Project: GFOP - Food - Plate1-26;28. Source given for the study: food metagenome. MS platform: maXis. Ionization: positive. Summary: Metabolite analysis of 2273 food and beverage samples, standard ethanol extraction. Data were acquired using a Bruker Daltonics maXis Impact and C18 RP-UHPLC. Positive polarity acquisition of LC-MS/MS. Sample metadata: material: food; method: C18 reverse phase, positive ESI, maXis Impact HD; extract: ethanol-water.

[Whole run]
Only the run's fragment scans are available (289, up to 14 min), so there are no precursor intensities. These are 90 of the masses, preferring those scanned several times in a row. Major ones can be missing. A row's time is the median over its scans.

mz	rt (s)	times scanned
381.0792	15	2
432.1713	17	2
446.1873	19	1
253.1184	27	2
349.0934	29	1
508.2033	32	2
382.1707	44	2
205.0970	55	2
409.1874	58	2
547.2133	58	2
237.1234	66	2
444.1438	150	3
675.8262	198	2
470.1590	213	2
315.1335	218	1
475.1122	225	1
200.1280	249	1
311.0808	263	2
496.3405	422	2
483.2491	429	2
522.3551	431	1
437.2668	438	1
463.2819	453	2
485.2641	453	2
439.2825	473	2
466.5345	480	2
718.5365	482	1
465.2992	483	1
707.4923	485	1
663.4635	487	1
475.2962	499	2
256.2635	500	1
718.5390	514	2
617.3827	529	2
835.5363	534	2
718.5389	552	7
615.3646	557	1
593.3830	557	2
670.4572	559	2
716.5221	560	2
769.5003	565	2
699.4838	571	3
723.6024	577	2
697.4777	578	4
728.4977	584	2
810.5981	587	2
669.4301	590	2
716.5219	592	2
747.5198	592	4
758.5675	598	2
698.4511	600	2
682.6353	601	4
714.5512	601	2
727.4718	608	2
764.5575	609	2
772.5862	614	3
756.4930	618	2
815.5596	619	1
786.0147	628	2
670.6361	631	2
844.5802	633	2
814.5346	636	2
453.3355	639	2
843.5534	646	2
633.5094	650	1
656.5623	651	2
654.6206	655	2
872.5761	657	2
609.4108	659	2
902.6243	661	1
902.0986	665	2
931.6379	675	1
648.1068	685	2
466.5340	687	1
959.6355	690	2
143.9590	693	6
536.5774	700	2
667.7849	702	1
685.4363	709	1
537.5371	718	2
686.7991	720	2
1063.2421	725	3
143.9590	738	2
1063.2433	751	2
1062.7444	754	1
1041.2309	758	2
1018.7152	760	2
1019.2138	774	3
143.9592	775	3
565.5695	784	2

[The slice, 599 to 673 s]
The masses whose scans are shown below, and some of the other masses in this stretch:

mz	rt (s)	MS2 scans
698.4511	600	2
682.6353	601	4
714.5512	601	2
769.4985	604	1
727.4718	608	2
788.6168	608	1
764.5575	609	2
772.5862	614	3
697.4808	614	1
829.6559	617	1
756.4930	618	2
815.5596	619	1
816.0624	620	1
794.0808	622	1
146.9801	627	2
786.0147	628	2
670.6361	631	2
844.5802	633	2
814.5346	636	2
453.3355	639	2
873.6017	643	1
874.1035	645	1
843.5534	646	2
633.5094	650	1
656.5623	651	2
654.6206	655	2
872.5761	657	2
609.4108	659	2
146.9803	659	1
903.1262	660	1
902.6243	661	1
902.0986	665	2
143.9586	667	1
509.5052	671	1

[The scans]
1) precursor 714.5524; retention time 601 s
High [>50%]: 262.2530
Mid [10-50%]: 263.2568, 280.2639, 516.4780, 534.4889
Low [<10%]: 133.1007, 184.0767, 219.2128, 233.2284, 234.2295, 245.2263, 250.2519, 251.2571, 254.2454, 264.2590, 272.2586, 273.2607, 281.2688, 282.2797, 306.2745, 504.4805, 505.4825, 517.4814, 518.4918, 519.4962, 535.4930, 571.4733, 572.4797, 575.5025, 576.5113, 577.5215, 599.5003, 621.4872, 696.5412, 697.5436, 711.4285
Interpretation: Peaks explained: 534.4889 C34H64NO3+, 516.4780 C34H62NO2+, 262.2530 C18H32N+. A weak lead: HexCer 34:2;O3, C40H75NO9, [M+H]+.

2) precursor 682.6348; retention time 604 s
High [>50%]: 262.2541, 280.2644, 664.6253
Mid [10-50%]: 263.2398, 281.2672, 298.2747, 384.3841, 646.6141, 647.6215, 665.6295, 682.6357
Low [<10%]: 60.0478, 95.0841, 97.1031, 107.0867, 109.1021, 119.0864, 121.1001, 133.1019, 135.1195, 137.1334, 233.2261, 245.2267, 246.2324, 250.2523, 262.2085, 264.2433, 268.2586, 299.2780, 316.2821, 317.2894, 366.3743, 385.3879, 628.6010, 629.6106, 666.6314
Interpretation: Assigned ions: 664.6253 C42H82NO4+, 298.2747 C18H36NO2+, 280.2644 C18H34NO+, 262.2541 C18H32N+. Ion C42H84NO5+, likely [M+H]+ of C42H83NO5; structure open.

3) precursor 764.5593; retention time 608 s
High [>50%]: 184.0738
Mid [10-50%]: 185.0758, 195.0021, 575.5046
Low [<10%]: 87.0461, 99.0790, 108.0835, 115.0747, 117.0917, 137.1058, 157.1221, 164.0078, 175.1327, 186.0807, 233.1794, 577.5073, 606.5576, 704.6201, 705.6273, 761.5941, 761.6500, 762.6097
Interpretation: Peaks explained: 575.5046 C37H67O4+, 184.0738 C5H15NO4P+. Lipid: PC O-36:6 (C44H78NO7P, [M+H]+).

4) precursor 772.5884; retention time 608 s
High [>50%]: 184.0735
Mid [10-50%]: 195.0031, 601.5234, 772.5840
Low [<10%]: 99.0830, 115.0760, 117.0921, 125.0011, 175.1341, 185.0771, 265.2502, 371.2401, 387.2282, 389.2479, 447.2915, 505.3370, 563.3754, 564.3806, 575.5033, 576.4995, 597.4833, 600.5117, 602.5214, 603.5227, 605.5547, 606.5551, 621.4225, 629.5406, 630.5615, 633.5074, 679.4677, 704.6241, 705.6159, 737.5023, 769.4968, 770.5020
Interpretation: Assigned ions: 563.3754 C29H56O8P+, 184.0735 C5H15NO4P+. Tentative composition C43H83NO8P+.

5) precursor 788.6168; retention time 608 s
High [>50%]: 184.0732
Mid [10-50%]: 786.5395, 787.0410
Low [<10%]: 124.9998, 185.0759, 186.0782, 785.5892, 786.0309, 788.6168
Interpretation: Fragments are those of a phosphatidylcholine. Mass fits PC 36:1, C44H86NO8P, as [M+H]+.

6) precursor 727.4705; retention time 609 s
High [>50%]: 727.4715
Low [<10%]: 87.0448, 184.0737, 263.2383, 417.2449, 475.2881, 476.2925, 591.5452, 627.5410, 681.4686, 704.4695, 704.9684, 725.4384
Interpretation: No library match. No confident formula. Losses from the precursor: CH2O2 to 681.4686. Low-mass fragments fit 87.0448 C4H7O2+.

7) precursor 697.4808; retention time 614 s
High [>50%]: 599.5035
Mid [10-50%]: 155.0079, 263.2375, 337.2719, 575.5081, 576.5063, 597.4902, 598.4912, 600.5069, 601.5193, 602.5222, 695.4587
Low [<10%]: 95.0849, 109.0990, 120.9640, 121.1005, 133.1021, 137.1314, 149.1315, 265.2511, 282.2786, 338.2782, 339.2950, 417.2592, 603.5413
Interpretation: Ion C39H70O8P+, likely [M+H]+ of C39H69O8P; structure open. This scan alone may not settle the call.

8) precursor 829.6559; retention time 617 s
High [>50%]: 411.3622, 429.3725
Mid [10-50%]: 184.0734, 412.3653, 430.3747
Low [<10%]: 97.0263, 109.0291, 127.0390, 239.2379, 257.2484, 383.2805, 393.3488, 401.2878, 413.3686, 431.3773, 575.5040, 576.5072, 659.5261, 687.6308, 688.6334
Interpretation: Assigned ions: 429.3725 C29H49O2+, 411.3622 C29H47O+, 239.2379 C16H31O+. Ion C51H89O8+, likely [M+H]+ of C51H88O8; structure open.
Structure candidates for C51H88O8 [M+H]+, most likely first: 42% CCCCCCCCCCCCCCCC(=O)OCC1OC(OC2CCC3(C)C(=CC(=O)C4C3CCC3(C)C(C(C)CCC(CC)C(C)C)CCC43)C2)C(O)C(O)C1O | 58% none of these

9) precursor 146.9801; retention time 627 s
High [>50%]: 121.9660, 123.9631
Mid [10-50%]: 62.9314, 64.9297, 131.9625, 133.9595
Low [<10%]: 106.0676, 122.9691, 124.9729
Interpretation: Likely inorganic or metal-containing ion.

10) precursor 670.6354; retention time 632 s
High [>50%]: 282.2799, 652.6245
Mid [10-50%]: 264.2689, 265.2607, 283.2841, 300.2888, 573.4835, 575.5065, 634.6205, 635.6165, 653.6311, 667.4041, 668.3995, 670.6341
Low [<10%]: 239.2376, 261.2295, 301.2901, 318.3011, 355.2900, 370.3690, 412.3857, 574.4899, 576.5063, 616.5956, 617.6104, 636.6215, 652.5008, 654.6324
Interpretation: Ion C41H84NO5+, likely [M+H]+ of C41H83NO5; structure open. This scan alone may not settle the call.

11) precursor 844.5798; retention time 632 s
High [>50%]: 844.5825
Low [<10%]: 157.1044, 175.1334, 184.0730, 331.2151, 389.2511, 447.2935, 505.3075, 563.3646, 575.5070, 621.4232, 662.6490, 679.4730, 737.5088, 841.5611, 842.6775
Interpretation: Tentative composition C47H84NNaO8P+. Another ion of the same compound would help confirm this.

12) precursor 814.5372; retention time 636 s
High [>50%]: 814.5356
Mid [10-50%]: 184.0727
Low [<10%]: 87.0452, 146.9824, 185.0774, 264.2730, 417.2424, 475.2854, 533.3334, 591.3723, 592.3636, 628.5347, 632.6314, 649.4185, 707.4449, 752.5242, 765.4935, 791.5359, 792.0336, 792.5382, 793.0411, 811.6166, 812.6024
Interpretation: Composition C47H77NO8P+; not identified further. This scan alone may not settle the call.

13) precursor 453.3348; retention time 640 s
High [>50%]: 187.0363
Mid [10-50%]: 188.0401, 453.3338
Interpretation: Tentative composition C28H46NaO3+. Another ion of the same compound would help confirm this.

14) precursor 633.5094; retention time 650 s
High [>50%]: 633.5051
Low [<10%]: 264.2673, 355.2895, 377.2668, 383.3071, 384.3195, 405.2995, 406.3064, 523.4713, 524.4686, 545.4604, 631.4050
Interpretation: Fragment formulas: 545.4604 C35H61O4+, 405.2995 C23H42NaO4+, 377.2668 C21H38NaO4+. Composition C37H70NaO6+; not identified further.

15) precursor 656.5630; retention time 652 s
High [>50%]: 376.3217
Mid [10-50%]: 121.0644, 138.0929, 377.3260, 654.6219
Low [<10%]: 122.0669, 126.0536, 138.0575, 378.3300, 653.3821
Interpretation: Assigned ions: 376.3217 C24H42NO2+, 121.0644 C8H9O+. Tentative composition C42H74NO4+.

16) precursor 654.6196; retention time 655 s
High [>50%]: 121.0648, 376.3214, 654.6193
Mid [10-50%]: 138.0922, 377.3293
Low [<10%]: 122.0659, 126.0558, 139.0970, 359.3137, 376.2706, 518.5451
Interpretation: Fragments: 376.3214 C24H42NO2+, 121.0648 C8H9O+. The ion is best explained as C44H80NO2+.

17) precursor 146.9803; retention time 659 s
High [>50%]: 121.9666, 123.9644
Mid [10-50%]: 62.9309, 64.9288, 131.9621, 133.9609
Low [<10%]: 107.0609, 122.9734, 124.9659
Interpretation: Likely inorganic or metal-containing ion.

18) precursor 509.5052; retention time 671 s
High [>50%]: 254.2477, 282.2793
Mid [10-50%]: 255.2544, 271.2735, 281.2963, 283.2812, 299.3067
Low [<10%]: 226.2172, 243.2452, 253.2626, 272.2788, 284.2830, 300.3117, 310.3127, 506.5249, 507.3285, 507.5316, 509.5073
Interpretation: Tentatively N-[2-(tetradecanoylamino)ethyl]hexadecanamide, CCCCCCCCCCCCCCCC(=O)NCCNC(=O)CCCCCCCCCCCCC or a related isomer (C32H64N2O2, [M+H]+).

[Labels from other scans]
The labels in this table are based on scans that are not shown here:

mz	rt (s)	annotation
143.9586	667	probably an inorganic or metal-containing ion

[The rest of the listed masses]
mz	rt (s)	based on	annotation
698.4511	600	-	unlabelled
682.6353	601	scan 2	probably C42H83NO5 [M+H]+
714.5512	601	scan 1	tentatively HexCer 34:2;O3, C40H75NO9 [M+H]+
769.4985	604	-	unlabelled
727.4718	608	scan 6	unlabelled
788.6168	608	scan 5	PC 36:1, C44H86NO8P [M+H]+
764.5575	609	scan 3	PC O-36:6, C44H78NO7P [M+H]+
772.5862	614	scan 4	tentatively C43H83NO8P+
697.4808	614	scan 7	probably C39H69O8P [M+H]+
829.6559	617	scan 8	probably C51H88O8 [M+H]+
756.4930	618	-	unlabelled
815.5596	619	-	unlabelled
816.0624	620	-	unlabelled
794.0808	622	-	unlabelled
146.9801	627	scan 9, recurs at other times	probably an inorganic or metal-containing ion (perhaps background, or a peak's tail)
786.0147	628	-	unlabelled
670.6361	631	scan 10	probably C41H83NO5 [M+H]+
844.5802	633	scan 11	tentatively C47H84NNaO8P+
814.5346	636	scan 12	probably C47H77NO8P+
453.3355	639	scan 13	tentatively C28H46NaO3+
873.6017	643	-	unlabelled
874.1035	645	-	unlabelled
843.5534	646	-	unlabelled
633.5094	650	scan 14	probably C37H70NaO6+
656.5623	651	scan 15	tentatively C42H74NO4+
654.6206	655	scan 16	C44H80NO2+
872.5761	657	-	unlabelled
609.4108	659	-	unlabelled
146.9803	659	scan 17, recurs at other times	probably an inorganic or metal-containing ion (perhaps background, or a peak's tail)
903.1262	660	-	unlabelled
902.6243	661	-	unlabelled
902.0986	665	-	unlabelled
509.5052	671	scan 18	tentatively N-[2-(tetradecanoylamino)ethyl]hexadecanamide or an isomer, C32H64N2O2 [M+H]+, usually a lab contaminant